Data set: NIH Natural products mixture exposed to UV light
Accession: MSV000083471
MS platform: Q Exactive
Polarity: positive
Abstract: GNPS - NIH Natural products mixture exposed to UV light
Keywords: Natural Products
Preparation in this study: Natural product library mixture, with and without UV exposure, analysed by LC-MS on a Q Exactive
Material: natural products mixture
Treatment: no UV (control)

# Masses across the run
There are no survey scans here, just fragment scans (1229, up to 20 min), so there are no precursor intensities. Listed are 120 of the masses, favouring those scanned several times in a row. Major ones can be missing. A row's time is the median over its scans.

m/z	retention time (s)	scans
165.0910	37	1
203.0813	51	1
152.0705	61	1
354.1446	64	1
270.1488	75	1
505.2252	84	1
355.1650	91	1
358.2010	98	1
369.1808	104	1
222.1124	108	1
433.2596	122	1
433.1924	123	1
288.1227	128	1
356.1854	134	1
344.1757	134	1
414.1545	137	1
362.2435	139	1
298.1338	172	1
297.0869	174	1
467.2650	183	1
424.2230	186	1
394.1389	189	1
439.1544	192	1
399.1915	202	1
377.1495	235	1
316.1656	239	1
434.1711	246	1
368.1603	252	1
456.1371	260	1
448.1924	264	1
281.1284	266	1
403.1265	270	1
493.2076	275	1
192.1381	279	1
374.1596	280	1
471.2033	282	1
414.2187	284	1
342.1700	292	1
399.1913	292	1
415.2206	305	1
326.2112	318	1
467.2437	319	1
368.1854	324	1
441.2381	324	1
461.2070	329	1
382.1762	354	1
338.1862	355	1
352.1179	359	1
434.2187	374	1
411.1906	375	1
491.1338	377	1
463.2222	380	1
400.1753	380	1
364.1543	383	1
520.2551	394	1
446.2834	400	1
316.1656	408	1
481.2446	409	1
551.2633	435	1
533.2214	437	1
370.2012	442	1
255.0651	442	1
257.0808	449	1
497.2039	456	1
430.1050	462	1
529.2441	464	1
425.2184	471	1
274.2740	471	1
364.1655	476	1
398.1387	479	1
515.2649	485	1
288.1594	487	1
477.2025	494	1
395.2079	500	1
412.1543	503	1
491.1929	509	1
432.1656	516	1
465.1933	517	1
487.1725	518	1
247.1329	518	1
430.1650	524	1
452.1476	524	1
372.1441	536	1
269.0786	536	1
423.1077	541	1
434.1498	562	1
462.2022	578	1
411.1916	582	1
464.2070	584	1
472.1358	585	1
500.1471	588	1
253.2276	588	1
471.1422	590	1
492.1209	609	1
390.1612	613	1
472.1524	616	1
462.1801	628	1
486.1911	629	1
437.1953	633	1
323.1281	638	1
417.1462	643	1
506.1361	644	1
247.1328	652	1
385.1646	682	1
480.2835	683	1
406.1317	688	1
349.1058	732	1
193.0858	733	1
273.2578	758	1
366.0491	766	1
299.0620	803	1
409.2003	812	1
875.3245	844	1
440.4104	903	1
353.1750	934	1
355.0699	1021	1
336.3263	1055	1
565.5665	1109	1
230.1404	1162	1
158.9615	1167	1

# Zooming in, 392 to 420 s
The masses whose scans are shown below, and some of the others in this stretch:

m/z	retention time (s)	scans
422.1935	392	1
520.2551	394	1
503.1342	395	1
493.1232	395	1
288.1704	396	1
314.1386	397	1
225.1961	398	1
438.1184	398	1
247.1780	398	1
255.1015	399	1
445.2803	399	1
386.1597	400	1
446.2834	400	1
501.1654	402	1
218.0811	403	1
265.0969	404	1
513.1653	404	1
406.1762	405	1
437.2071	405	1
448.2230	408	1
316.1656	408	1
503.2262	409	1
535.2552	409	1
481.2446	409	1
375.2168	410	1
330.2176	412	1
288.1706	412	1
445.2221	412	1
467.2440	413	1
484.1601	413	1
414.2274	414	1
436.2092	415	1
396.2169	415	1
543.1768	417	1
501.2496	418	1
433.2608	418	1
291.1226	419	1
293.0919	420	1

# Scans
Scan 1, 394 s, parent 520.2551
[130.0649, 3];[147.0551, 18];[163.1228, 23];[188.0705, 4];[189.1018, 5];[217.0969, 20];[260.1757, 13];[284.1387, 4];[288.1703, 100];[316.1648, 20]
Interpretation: C28H33N5O5, [M+H]+: CC(C)C(NC(=O)N1c2ccccc2NC(=O)C1C(C)C)C(=O)NC(Cc1c[nH]c2ccccc12)C(=O)O or an isomer (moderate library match).
Assigned peaks: m/z 130.0649 C9H8N+; m/z 147.0551 C8H7N2O+; m/z 163.1228 C10H15N2+; m/z 188.0705 C11H10NO2+; m/z 189.1018 C11H13N2O+; m/z 217.0969 C12H13N2O2+; m/z 260.1757 C15H22N3O+; m/z 284.1387 C16H18N3O2+; m/z 288.1703 C16H22N3O2+; m/z 316.1648 C17H22N3O3+

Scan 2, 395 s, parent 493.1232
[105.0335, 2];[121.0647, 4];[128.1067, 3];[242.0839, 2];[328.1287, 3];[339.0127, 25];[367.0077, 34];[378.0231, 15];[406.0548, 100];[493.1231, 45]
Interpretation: [M+H]+ of C25H25BrN4O2; probably O=C(NCCCN1CCOCC1)c1cc2c([nH]c3ccccc32)c(-c2cccc(Br)c2)n1 or a near isomer. Estimated probability 0.82.
Ranked candidates for C25H25BrN4O2 [M+H]+: O=C(NCCCN1CCOCC1)c1cc2c([nH]c3ccccc32)c(-c2cccc(Br)c2)n1 0.44; O=C(NCCCN1CCOCC1)c1cc2c3ccccc3nc-2c(-c2cccc(Br)c2)[nH]1 0.24; other 0.32
Assigned peaks: m/z 121.0647 C8H9O+; m/z 339.0127 C17H12BrN2O+ (loss of C8H14N2O); m/z 367.0077 C18H12BrN2O2+ (loss of C7H14N2); m/z 378.0231 C19H13BrN3O+ (loss of C6H13NO); m/z 406.0548 C21H17BrN3O+ (loss of C4H9NO); m/z 493.1231 precursor

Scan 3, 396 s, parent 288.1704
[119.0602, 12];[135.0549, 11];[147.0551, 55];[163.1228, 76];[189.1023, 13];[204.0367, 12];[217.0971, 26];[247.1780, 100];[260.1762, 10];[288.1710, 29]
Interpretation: Low-mass fragments fit 163.1228 C10H15N2+, 135.0549 C7H7N2O+, 119.0602 C7H7N2+.

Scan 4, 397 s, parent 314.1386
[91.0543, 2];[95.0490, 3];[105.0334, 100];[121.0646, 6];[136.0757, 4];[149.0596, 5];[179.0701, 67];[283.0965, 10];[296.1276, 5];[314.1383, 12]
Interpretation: Composition C18H20NO4+; not identified further. Estimated probability 1.00.
Assigned peaks: m/z 105.0334 C7H5O+; m/z 121.0646 C8H9O+ (loss of C10H11NO3); m/z 149.0596 C9H9O2+ (loss of C9H11NO2); m/z 179.0701 C10H11O3+ (loss of C8H9NO); m/z 283.0965 C17H15O4+ (loss of CH5N); m/z 296.1276 C18H18NO3+ (loss of H2O); m/z 314.1383 precursor

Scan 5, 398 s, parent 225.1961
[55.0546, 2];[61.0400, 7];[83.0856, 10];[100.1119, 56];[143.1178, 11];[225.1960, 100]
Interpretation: Best structure, with high confidence: Dicyclohexylurea, O=C(NC1CCCCC1)NC1CCCCC1 (C13H24N2O, [M+H]+). Estimated probability 0.99.
Ranked candidates for C13H24N2O [M+H]+: Dicyclohexylurea, O=C(NC1CCCCC1)NC1CCCCC1 0.99; other 0.01
Assigned peaks: m/z 83.0856 C6H11+ (*C1CCCCC1); m/z 100.1119 C6H14N+ (*NC1CCCCC1); m/z 143.1178 C7H15N2O+ (*NC(=O)NC1CCCCC1); m/z 225.1960 precursor

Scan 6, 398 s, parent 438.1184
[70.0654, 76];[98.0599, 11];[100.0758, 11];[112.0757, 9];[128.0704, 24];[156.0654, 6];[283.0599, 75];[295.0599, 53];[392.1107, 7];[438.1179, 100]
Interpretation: [M+H]+ of C23H19NO8, probably O=C1C(=Cc2ccc3c(c2)OCO3)Oc2cc(OCC(=O)N3CCCC3C(=O)O)ccc21. Estimated probability 0.81.
Ranked candidates for C23H19NO8 [M+H]+: O=C1C(=Cc2ccc3c(c2)OCO3)Oc2cc(OCC(=O)N3CCCC3C(=O)O)ccc21 0.81; other 0.19
Assigned peaks: m/z 70.0654 C4H8N+ pyrrolinium (proline/pyrrolidine immonium); m/z 98.0599 C5H8NO+; m/z 100.0758 C5H10NO+; m/z 112.0757 C6H10NO+; m/z 128.0704 C6H10NO2+; m/z 156.0654 C7H10NO3+ (*CC(=O)N1CCCC1C(=O)O); m/z 283.0599 C16H11O5+ (*Oc1ccc2c(c1)OC(=Cc1ccc3c(c1)OCO3)C2=O); m/z 295.0599 C17H11O5+ (*COc1ccc2c(c1)OC(=Cc1ccc3c(c1)OCO3)C2=O); m/z 438.1179 precursor

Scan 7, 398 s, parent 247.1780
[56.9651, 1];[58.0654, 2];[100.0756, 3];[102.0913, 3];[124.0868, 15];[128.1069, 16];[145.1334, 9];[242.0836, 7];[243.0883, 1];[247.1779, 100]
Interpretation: Elutes with scan 5, and the two masses fit one molecule, C13H24N2O, as [M+H]+ there and [M+Na]+ here. Best structure, with high confidence: Dicyclohexylurea, O=C(NC1CCCCC1)NC1CCCCC1 (C13H24N2O, [M+Na]+). Another ion of the same compound would help confirm this. Estimated probability 0.93.
Assigned peaks: m/z 58.0654 C3H8N+ (loss of C10H16NNaO); m/z 100.0756 C5H10NO+ (loss of C8H14NNa); m/z 102.0913 C5H12NO+ (loss of C8H12NNa); m/z 128.1069 C7H14NO+ (*C(=O)NC1CCCCC1); m/z 145.1334 C7H17N2O+ (loss of C6H7Na); m/z 247.1779 precursor

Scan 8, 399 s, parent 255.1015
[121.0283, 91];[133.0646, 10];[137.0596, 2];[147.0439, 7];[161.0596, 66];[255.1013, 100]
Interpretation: Likely formula C16H14O3 ([M+H]+, ion C16H15O3+). Estimated probability 1.00.
Ranked candidates for C16H14O3 [M+H]+: 2'-Hydroxy-4-methoxychalcone, COc1ccc(C=CC(=O)c2ccccc2O)cc1 0.11; 1-(4-hydroxyphenyl)-3-(4-methoxyphenyl)prop-2-en-1-one, COc1ccc(C=CC(=O)c2ccc(O)cc2)cc1 0.05; other 0.84
Assigned peaks: m/z 121.0283 C7H5O2+ (loss of C9H10O); m/z 133.0646 C9H9O+ (loss of C7H6O2); m/z 147.0439 C9H7O2+ (loss of C7H8O); m/z 161.0596 C10H9O2+ (loss of C6H6O); m/z 255.1013 precursor

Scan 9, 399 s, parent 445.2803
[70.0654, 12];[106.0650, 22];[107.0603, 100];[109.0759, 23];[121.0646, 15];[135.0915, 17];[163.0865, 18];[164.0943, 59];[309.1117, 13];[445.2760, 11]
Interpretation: [M+H]+ of C24H36N4O4; best candidate, uncertain: COc1ccccc1CNC(=O)C(NC(=O)C1CCN(C(=O)C2CCCN2)CC1)C(C)C. A better scan would help confirm this. Estimated probability 0.66.
Ranked candidates for C24H36N4O4 [M+H]+: COc1ccccc1CNC(=O)C(NC(=O)C1CCN(C(=O)C2CCCN2)CC1)C(C)C 0.66; other 0.34
Assigned peaks: m/z 70.0654 C4H8N+; m/z 106.0650 C7H8N+; m/z 107.0603 C6H7N2+; m/z 109.0759 C6H9N2+; m/z 121.0646 C8H9O+; m/z 135.0915 C8H11N2+; m/z 163.0865 C9H11N2O+; m/z 164.0943 C9H12N2O+•; m/z 445.2760 precursor

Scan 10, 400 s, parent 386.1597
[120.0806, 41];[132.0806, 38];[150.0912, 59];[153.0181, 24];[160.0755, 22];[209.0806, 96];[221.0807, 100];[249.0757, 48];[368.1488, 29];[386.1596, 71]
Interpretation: C21H23NO6, [M+H]+: CC1(C)CC(=O)c2c(O)cc(OCC(=O)Nc3ccc(CCO)cc3)cc2O1 or an isomer (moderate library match).
Assigned peaks: m/z 120.0806 C8H10N+; m/z 132.0806 C9H10N+; m/z 150.0912 C9H12NO+; m/z 153.0181 C7H5O4+; m/z 160.0755 C10H10NO+; m/z 209.0806 C11H13O4+ (loss of C10H11NO2); m/z 221.0807 C12H13O4+ (loss of C9H11NO2); m/z 249.0757 C13H13O5+ (loss of C8H11NO); m/z 368.1488 C21H22NO5+ (loss of H2O); m/z 386.1596 precursor

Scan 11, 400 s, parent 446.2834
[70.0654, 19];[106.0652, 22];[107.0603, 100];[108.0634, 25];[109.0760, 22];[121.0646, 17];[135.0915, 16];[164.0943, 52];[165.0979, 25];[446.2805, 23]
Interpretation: [M+H]+ of C24H36N4O4; best candidate, uncertain: COc1ccccc1CNC(=O)C(NC(=O)C1CCN(C(=O)C2CCCN2)CC1)C(C)C. What was isolated is the M+1 isotope of that ion. Estimated probability 0.66.

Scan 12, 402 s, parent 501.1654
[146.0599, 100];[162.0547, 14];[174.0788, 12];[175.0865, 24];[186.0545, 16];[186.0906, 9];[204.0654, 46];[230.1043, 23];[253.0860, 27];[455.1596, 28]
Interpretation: Level 3: C28H24N2O7 | [M+H]+ | Cc1c(OC(C)C(=O)NC(Cc2c[nH]c3ccc(O)cc23)C(=O)O)ccc2c1oc(=O)c1ccccc12 or isomer.
Assigned peaks: m/z 146.0599 C9H8NO+; m/z 162.0547 C9H8NO2+; m/z 174.0788 C10H10N2O+•; m/z 175.0865 C10H11N2O+; m/z 186.0545 C11H8NO2+; m/z 186.0906 C12H12NO+; m/z 204.0654 C11H10NO3+; m/z 230.1043 C13H14N2O2+•; m/z 253.0860 C16H13O3+; m/z 455.1596 C27H23N2O5+ (loss of CH2O2)

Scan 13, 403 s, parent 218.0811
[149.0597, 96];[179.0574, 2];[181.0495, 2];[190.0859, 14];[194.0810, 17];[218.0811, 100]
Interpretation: Composition C12H12NO3+; not identified further. Estimated probability 0.99.
Assigned peaks: m/z 149.0597 C9H9O2+ (loss of C3H3NO); m/z 190.0859 C11H12NO2+ (loss of CO); m/z 218.0811 precursor

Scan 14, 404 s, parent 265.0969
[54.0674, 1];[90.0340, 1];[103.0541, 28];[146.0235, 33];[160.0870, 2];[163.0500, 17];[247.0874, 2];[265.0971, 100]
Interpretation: Composition C16H13N2O2+; not identified further. Estimated probability 1.00.
Assigned peaks: m/z 90.0340 C6H4N+ (loss of C10H9NO2); m/z 103.0541 C8H7+ (loss of C8H6N2O2); m/z 163.0500 C8H7N2O2+ (loss of C8H6); m/z 247.0874 C16H11N2O+ (loss of H2O); m/z 265.0971 precursor

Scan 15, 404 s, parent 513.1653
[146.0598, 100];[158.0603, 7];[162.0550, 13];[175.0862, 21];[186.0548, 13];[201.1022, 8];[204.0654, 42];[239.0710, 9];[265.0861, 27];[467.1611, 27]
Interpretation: Tentative: 5-hydroxy-N-{2-[(2-oxo-4-phenyl-2H-chromen-7-yl)oxy]propanoyl}tryptophan (C29H24N2O7, [M+H]+), CC(Oc1ccc2c(-c3ccccc3)cc(=O)oc2c1)C(=O)NC(Cc1c[nH]c2ccc(O)cc12)C(=O)O, or a close isomer.
Assigned peaks: m/z 146.0598 C9H8NO+; m/z 158.0603 C10H8NO+; m/z 162.0550 C9H8NO2+; m/z 175.0862 C10H11N2O+; m/z 186.0548 C11H8NO2+; m/z 201.1022 C12H13N2O+; m/z 204.0654 C11H10NO3+; m/z 239.0710 C15H11O3+; m/z 265.0861 C17H13O3+; m/z 467.1611 C28H23N2O5+ (loss of CH2O2)

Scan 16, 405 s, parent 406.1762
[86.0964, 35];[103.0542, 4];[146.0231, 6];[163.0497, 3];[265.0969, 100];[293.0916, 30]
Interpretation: Ion formula probably C23H24N3O4+. Estimated probability 0.71.
Ranked candidates for C23H25N3O5 [M+H-H2O]+: CCC(C)C(NC(=O)C(Cc1ccccc1)n1c(=O)[nH]c2ccccc2c1=O)C(=O)O 0.21; CC(C)CC(NC(=O)C(Cc1ccccc1)n1c(=O)[nH]c2ccccc2c1=O)C(=O)O 0.05; other 0.74
Assigned peaks: m/z 86.0964 C5H12N+; m/z 265.0969 C16H13N2O2+ (loss of C7H11NO2); m/z 293.0916 C17H13N2O3+ (loss of C6H11NO)

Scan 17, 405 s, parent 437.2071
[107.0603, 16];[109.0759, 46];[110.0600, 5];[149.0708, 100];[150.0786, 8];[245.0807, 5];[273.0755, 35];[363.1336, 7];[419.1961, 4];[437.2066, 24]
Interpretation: [M+H]+ of C25H28N2O5; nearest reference CCCc1cc(=O)oc2c3c(cc(OCC(=O)NCc4ccccn4)c12)OC(C)(C)CC3, or a close isomer.
Assigned peaks: m/z 107.0603 C6H7N2+; m/z 109.0759 C6H9N2+; m/z 149.0708 C8H9N2O+; m/z 245.0807 C14H13O4+ (loss of C11H16N2O); m/z 273.0755 C15H13O5+ (loss of C10H16N2); m/z 363.1336 C21H19N2O4+ (loss of C4H10O); m/z 419.1961 C25H27N2O4+ (loss of H2O); m/z 437.2066 precursor

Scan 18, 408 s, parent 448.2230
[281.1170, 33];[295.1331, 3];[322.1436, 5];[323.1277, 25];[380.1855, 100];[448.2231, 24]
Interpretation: [M+H]+ of C26H29N3O4; probably Cc1c(CCC(=O)NCCCn2ccnc2)c(=O)oc2c(C)c3oc4c(c3cc12)CCCC4 or a near isomer. Estimated probability 0.78.
Ranked candidates for C26H29N3O4 [M+H]+: Cc1c(CCC(=O)NCCCn2ccnc2)c(=O)oc2c(C)c3oc4c(c3cc12)CCCC4 0.39; other 0.61
Assigned peaks: m/z 281.1170 C18H17O3+ (loss of C8H13N3O); m/z 322.1436 C20H20NO3+ (loss of C6H10N2O); m/z 323.1277 C20H19O4+ (loss of C6H11N3); m/z 380.1855 C23H26NO4+ (loss of C3H4N2); m/z 448.2231 precursor

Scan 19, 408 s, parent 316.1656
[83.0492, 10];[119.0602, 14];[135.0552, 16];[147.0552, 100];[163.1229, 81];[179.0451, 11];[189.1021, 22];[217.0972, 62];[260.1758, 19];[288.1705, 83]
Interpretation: Ion formula probably C17H22N3O3+. Estimated probability 0.56.
Ranked candidates for C17H23N3O4 [M+H-H2O]+: CC(C)C(NC(=O)N1c2ccccc2NC(=O)C1C(C)C)C(=O)O 0.26; other 0.74
Assigned peaks: m/z 83.0492 C5H7O+; m/z 119.0602 C7H7N2+ (loss of C10H15NO3); m/z 135.0552 C7H7N2O+ (loss of C10H15NO2); m/z 147.0552 C8H7N2O+ (loss of C9H15NO2); m/z 163.1229 C10H15N2+ (loss of C7H7NO3); m/z 179.0451 C8H7N2O3+ (loss of C9H15N); m/z 189.1021 C11H13N2O+ (loss of C6H9NO2); m/z 217.0972 C12H13N2O2+ (loss of C5H9NO); m/z 260.1758 C15H22N3O+ (loss of C2O2); m/z 288.1705 C16H22N3O2+ (loss of CO)

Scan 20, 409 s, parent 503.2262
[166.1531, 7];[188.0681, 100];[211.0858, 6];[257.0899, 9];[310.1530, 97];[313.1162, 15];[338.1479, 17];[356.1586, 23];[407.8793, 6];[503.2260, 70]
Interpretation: Tentatively CC(C)C(NC(=O)N1c2ccccc2N=C(O)C1C(C)C)C(=O)NC(Cc1ccccc1)C(=O)O or a related isomer (C26H32N4O5, [M+Na]+). Another ion of the same compound would help confirm this. Estimated probability 0.59.
Assigned peaks: m/z 188.0681 C9H11NNaO2+; m/z 211.0858 C13H11N2O+; m/z 257.0899 C12H14N2NaO3+; m/z 310.1530 C16H21N3NaO2+ (loss of C10H11NO3); m/z 313.1162 C15H18N2NaO4+ (loss of C11H14N2O); m/z 338.1479 C17H21N3NaO3+ (loss of C9H11NO2); m/z 356.1586 C17H23N3NaO4+ (loss of C9H9NO); m/z 503.2260 precursor

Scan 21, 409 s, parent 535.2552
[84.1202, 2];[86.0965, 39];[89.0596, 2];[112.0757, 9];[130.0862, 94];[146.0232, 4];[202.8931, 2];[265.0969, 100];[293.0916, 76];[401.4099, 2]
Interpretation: Tentatively CCC(C)C(NC(=O)C(Cc1ccccc1)n1c(=O)[nH]c2ccccc2c1=O)C(=O)N1CCC(C(=O)O)CC1 or a related isomer (C29H34N4O6, [M+H]+). Estimated probability 0.51.
Ranked candidates for C29H34N4O6 [M+H]+: CCC(C)C(NC(=O)C(Cc1ccccc1)n1c(=O)[nH]c2ccccc2c1=O)C(=O)N1CCC(C(=O)O)CC1 0.11; CC(C)CC(NC(=O)C(Cc1ccccc1)n1c(O)nc2ccccc2c1=O)C(=O)N1CCC(C(=O)O)CC1 0.08; other 0.81
Assigned peaks: m/z 86.0965 C5H12N+; m/z 112.0757 C6H10NO+; m/z 130.0862 C6H12NO2+; m/z 265.0969 C16H13N2O2+; m/z 293.0916 C17H13N2O3+

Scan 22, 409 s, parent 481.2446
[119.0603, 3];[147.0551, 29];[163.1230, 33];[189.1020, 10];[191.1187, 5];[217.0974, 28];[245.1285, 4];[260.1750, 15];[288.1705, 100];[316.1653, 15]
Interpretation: Comes out with scan 20, and together they fit one molecule, C26H32N4O5, as [M+Na]+ there and [M+H]+ here. From this scan alone: C26H32N4O5, [M+H]+: CC(C)C(NC(=O)N1c2ccccc2NC(=O)C1C(C)C)C(=O)NC(Cc1ccccc1)C(=O)O or an isomer (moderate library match).
Assigned peaks: m/z 119.0603 C7H7N2+; m/z 147.0551 C8H7N2O+; m/z 163.1230 C10H15N2+; m/z 189.1020 C11H13N2O+; m/z 191.1187 C11H15N2O+; m/z 217.0974 C12H13N2O2+; m/z 245.1285 C14H17N2O2+; m/z 260.1750 C15H22N3O+; m/z 288.1705 C16H22N3O2+ (loss of C10H11NO3); m/z 316.1653 C17H22N3O3+ (loss of C9H11NO2)

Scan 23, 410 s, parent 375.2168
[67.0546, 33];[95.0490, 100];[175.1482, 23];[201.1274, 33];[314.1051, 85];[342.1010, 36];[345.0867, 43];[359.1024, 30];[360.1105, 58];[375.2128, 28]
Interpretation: Composition C22H31O5+; not identified further.

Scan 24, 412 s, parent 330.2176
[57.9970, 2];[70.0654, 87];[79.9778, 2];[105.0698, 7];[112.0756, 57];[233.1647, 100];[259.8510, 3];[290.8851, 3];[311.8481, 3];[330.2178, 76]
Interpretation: Likely formula C19H27N3O2 ([M+H]+, ion C19H28N3O2+). Estimated probability 0.86.
Ranked candidates for C19H27N3O2 [M+H]+: Cc1ccc(CNC(=O)C2CCN(C(=O)C3CCCN3)CC2)cc1 0.16; other 0.84
Assigned peaks: m/z 70.0654 C4H8N+; m/z 105.0698 C8H9+; m/z 112.0756 C6H10NO+; m/z 233.1647 C14H21N2O+ (loss of C5H7NO); m/z 330.2178 precursor

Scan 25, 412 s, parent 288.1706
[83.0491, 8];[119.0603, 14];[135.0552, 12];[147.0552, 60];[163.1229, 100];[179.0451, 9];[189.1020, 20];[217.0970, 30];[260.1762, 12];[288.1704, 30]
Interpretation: Precursor loses CO to 260.1762. Ranked ion formulas (unconfirmed): C16H22N3O2+ 0.70. If right, neutral C16H21N3O2, [M+H]+. Assuming C16H22N3O2+: fragments: 260.1762 C15H22N3O+, 217.0970 C12H13N2O2+, 189.1020 C11H13N2O+, 163.1229 C10H15N2+, 147.0552 C8H7N2O+, 135.0552 C7H7N2O+, 119.0603 C7H7N2+, 83.0491 C5H7O+.

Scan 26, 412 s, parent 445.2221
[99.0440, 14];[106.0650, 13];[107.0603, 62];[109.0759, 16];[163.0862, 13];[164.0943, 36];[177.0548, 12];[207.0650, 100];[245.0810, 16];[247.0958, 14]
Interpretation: Low-mass fragments fit 163.0862 C9H11N2O+, 109.0759 C6H9N2+, 107.0603 C6H7N2+, 106.0650 C7H8N+, 99.0440 C5H7O2+.

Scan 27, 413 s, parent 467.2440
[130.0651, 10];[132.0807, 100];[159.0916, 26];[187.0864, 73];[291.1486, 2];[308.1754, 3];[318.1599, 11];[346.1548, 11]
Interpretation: Tentatively Cc1ccc(NC(=O)C(Cc2c[nH]c3ccccc23)NC(=O)C2Cc3ccccc3CN2)cc1C or a related isomer (C29H30N4O2, [M+H]+). Estimated probability 0.53.
Assigned peaks: m/z 130.0651 C9H8N+; m/z 132.0807 C9H10N+; m/z 159.0916 C10H11N2+; m/z 187.0864 C11H11N2O+; m/z 318.1599 C20H20N3O+ (loss of C9H11NO); m/z 346.1548 C21H20N3O2+ (loss of C8H11N)

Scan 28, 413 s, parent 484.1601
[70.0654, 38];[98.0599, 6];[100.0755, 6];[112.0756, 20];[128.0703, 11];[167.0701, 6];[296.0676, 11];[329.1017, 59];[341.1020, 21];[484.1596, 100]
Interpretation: Composition C25H26NO9+; not identified further. Estimated probability 1.00.
Assigned peaks: m/z 70.0654 C4H8N+; m/z 98.0599 C5H8NO+; m/z 100.0755 C5H10NO+; m/z 112.0756 C6H10NO+; m/z 128.0703 C6H10NO2+; m/z 167.0701 C9H11O3+; m/z 296.0676 C17H12O5+•; m/z 329.1017 C18H17O6+ (loss of C7H9NO3); m/z 341.1020 C19H17O6+ (loss of C6H9NO3); m/z 484.1596 precursor

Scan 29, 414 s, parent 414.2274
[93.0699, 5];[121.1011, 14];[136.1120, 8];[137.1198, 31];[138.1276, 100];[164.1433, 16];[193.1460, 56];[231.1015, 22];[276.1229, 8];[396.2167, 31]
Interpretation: C24H31NO5, [M+H]+: CCc1cc(=O)oc2c(C)c(OC(C)C(=O)N3CCC4(O)CCCCC4C3)ccc12 or an isomer (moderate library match). Ambiguous: Cc1c(C)c2ccc(OC(C)C(=O)N3CCC4(O)CCCCC4C3)c(C)c2oc1=O fits too.
Assigned peaks: m/z 121.1011 C9H13+; m/z 136.1120 C9H14N+; m/z 138.1276 C9H16N+; m/z 164.1433 C11H18N+; m/z 193.1460 C12H19NO+•; m/z 231.1015 C14H15O3+ (loss of C10H17NO2); m/z 276.1229 C15H18NO4+ (loss of C9H14O); m/z 396.2167 C24H30NO4+ (loss of H2O)

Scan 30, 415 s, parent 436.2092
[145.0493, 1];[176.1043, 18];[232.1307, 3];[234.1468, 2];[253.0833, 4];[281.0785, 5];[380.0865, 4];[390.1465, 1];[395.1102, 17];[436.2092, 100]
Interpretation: Comes out with scan 29, and together they fit one molecule, C24H31NO5, as [M+H]+ there and [M+Na]+ here. [M+Na]+ of C24H31NO5; probably CCc1cc(=O)oc2c(C)c(OC(C)C(=O)N3CCC4(O)CCCCC4C3)ccc12 or a near isomer. Estimated probability 0.85. Likely class: Coumarins and derivatives. Another ion of the same compound would help confirm this.
Assigned peaks: m/z 145.0493 C6H9O4+; m/z 176.1043 C9H15NNaO+; m/z 232.1307 C12H19NNaO2+; m/z 234.1468 C12H21NNaO2+; m/z 253.0833 C14H14NaO3+ (loss of C10H17NO2); m/z 281.0785 C15H14NaO4+ (loss of C9H17NO); m/z 436.2092 precursor

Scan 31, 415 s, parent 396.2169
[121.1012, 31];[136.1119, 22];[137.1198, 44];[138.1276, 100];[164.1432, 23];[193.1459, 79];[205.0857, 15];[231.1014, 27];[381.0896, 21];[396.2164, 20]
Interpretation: Comes out with scan 29, and the two masses fit one molecule, C24H31NO5, as [M+H]+ there and [M+H-H2O]+ here. [M+H-H2O]+ of C24H31NO5; best candidate, uncertain: CCc1cc(=O)oc2c(C)c(OC(C)C(=O)N3CCC4(O)CCCCC4C3)ccc12. Estimated probability 0.54.
Ranked candidates for C24H31NO5 [M+H-H2O]+: CCc1cc(=O)oc2c(C)c(OC(C)C(=O)N3CCC4(O)CCCCC4C3)ccc12 0.54; Cc1c(C)c2ccc(OC(C)C(=O)N3CCC4(O)CCCCC4C3)c(C)c2oc1=O 0.16; CCc1cc(=O)oc2cc(C)cc(OC(C)C(=O)N3CCC4(O)CCCCC4C3)c12 0.10; other 0.20
Assigned peaks: m/z 121.1012 C9H13+; m/z 136.1119 C9H14N+; m/z 138.1276 C9H16N+; m/z 164.1432 C11H18N+; m/z 193.1459 C12H19NO+•; m/z 205.0857 C12H13O3+ (loss of C12H17NO); m/z 231.1014 C14H15O3+ (loss of C10H15NO); m/z 396.2164 precursor

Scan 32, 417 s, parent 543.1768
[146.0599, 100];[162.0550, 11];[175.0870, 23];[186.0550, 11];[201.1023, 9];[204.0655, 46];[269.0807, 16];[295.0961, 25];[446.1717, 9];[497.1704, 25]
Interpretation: [M+H]+ of C30H26N2O8; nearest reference COc1ccc(-c2cc(=O)oc3cc(OC(C)C(=O)NC(Cc4c[nH]c5ccc(O)cc45)C(=O)O)ccc23)cc1, or a close isomer.
Assigned peaks: m/z 146.0599 C9H8NO+; m/z 162.0550 C9H8NO2+; m/z 175.0870 C10H11N2O+; m/z 186.0550 C11H8NO2+; m/z 201.1023 C12H13N2O+; m/z 204.0655 C11H10NO3+; m/z 269.0807 C16H13O4+; m/z 295.0961 C18H15O4+; m/z 497.1704 C29H25N2O6+ (loss of CH2O2)

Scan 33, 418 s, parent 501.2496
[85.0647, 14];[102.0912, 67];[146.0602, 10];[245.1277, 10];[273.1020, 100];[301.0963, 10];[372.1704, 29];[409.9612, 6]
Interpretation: [M+H]+ of C29H32N4O4; probably CC(C)C(NC(=O)C1Cc2c([nH]c3ccccc23)C2c3ccccc3C(=O)N12)C(=O)NCC1CCCO1 or a near isomer. Estimated probability 0.84. Likely class: Carboxylic acids and derivatives.
Assigned peaks: m/z 85.0647 C5H9O+; m/z 102.0912 C5H12NO+; m/z 146.0602 C9H8NO+; m/z 245.1277 C14H17N2O2+; m/z 273.1020 C18H13N2O+; m/z 301.0963 C19H13N2O2+; m/z 372.1704 C23H22N3O2+ (loss of C6H11NO2)

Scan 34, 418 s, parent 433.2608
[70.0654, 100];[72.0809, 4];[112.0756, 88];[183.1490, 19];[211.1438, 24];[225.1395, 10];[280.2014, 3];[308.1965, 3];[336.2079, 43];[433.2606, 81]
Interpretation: CC(C)C(NC(=O)C1CCN(C(=O)C2CCCN2)CC1)C(=O)NCc1ccc(F)cc1 or a close isomer (C23H33FN4O3, [M+H]+). Estimated probability 0.93.
Ranked candidates for C23H33FN4O3 [M+H]+: CC(C)C(NC(=O)C1CCN(C(=O)C2CCCN2)CC1)C(=O)NCc1ccc(F)cc1 0.35; other 0.65
Assigned peaks: m/z 70.0654 C4H8N+; m/z 112.0756 C6H10NO+; m/z 183.1490 C10H19N2O+; m/z 211.1438 C11H19N2O2+; m/z 336.2079 C18H27FN3O2+ (loss of C5H7NO); m/z 433.2606 precursor

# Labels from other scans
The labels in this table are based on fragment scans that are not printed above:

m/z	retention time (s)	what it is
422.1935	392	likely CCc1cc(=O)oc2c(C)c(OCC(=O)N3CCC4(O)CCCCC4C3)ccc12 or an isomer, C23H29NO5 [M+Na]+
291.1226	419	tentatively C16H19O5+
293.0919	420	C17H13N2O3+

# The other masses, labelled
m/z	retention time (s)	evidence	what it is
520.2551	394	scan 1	tentatively CC(C)C(NC(=O)N1c2ccccc2NC(=O)C1C(C)C)C(=O)NC(Cc1c[nH]c2ccccc12)C(=O)O or an isomer, C28H33N5O5 [M+H]+
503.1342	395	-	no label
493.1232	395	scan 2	likely O=C(NCCCN1CCOCC1)c1cc2c([nH]c3ccccc32)c(-c2cccc(Br)c2)n1 or an isomer, C25H25BrN4O2 [M+H]+
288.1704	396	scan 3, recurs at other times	no label (perhaps background, or a peak's tail)
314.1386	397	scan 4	C18H20NO4+
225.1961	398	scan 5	Dicyclohexylurea, C13H24N2O [M+H]+, usually a lab contaminant
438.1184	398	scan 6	likely O=C1C(=Cc2ccc3c(c2)OCO3)Oc2cc(OCC(=O)N3CCCC3C(=O)O)ccc21, C23H19NO8 [M+H]+
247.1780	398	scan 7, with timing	probably [M+Na]+ of the molecule that gives 225.1961 (Dicyclohexylurea), usually a lab contaminant
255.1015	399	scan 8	probably C16H14O3 [M+H]+
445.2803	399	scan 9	tentatively COc1ccccc1CNC(=O)C(NC(=O)C1CCN(C(=O)C2CCCN2)CC1)C(C)C, C24H36N4O4 [M+H]+
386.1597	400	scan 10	tentatively CC1(C)CC(=O)c2c(O)cc(OCC(=O)Nc3ccc(CCO)cc3)cc2O1 or an isomer, C21H23NO6 [M+H]+
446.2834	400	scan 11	perhaps an isotope peak of C24H37N4O4+
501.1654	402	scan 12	tentatively Cc1c(OC(C)C(=O)NC(Cc2c[nH]c3ccc(O)cc23)C(=O)O)ccc2c1oc(=O)c1ccccc12 or an isomer, C28H24N2O7 [M+H]+
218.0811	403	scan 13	C12H12NO3+
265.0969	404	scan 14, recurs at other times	C16H13N2O2+ (perhaps background, or a peak's tail)
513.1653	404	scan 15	tentatively 5-hydroxy-N-{2-[(2-oxo-4-phenyl-2H-chromen-7-yl)oxy]propanoyl}tryptophan or an isomer, C29H24N2O7 [M+H]+
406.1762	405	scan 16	tentatively C23H24N3O4+
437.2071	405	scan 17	tentatively CCCc1cc(=O)oc2c3c(cc(OCC(=O)NCc4ccccn4)c12)OC(C)(C)CC3 or an isomer, C25H28N2O5 [M+H]+
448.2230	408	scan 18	likely Cc1c(CCC(=O)NCCCn2ccnc2)c(=O)oc2c(C)c3oc4c(c3cc12)CCCC4 or an isomer, C26H29N3O4 [M+H]+
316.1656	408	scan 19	tentatively C17H22N3O3+
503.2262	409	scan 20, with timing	tentatively CC(C)C(NC(=O)N1c2ccccc2N=C(O)C1C(C)C)C(=O)NC(Cc1ccccc1)C(=O)O or an isomer, C26H32N4O5 [M+Na]+, though it may just be [M+Na]+ of the molecule that gives 481.2446 (C26H32N4O5)
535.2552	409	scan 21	tentatively CCC(C)C(NC(=O)C(Cc1ccccc1)n1c(=O)[nH]c2ccccc2c1=O)C(=O)N1CCC(C(=O)O)CC1 or an isomer, C29H34N4O6 [M+H]+
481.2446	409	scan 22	tentatively CC(C)C(NC(=O)N1c2ccccc2NC(=O)C1C(C)C)C(=O)NC(Cc1ccccc1)C(=O)O or an isomer, C26H32N4O5 [M+H]+
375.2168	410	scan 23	probably C22H31O5+
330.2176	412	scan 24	probably C19H27N3O2 [M+H]+
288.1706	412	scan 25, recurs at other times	no label (perhaps background, or a peak's tail)
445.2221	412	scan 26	no label
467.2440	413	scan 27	tentatively Cc1ccc(NC(=O)C(Cc2c[nH]c3ccccc23)NC(=O)C2Cc3ccccc3CN2)cc1C or an isomer, C29H30N4O2 [M+H]+
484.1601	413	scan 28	C25H26NO9+
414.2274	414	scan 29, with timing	probably [M+H]+ of the molecule that gives 436.2092 (C24H31NO5)
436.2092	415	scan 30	likely CCc1cc(=O)oc2c(C)c(OC(C)C(=O)N3CCC4(O)CCCCC4C3)ccc12 or an isomer, C24H31NO5 [M+Na]+
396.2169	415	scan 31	tentatively CCc1cc(=O)oc2c(C)c(OC(C)C(=O)N3CCC4(O)CCCCC4C3)ccc12, C24H31NO5 [M+H-H2O]+
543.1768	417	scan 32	tentatively COc1ccc(-c2cc(=O)oc3cc(OC(C)C(=O)NC(Cc4c[nH]c5ccc(O)cc45)C(=O)O)ccc23)cc1 or an isomer, C30H26N2O8 [M+H]+
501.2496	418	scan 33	likely CC(C)C(NC(=O)C1Cc2c([nH]c3ccccc23)C2c3ccccc3C(=O)N12)C(=O)NCC1CCCO1 or an isomer, C29H32N4O4 [M+H]+
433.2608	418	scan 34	CC(C)C(NC(=O)C1CCN(C(=O)C2CCCN2)CC1)C(=O)NCc1ccc(F)cc1 or an isomer, C23H33FN4O3 [M+H]+

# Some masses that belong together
- At 398 s, 2 masses probably come from one molecule, Dicyclohexylurea (C13H24N2O), usually a lab contaminant: 225.1961 [M+H]+ and 247.1780 [M+Na]+.
- At 415 s, 2 masses probably come from one molecule, likely CCc1cc(=O)oc2c(C)c(OC(C)C(=O)N3CCC4(O)CCCCC4C3)ccc12 or an isomer (C24H31NO5): 436.2092 [M+Na]+ and 414.2274 [M+H]+.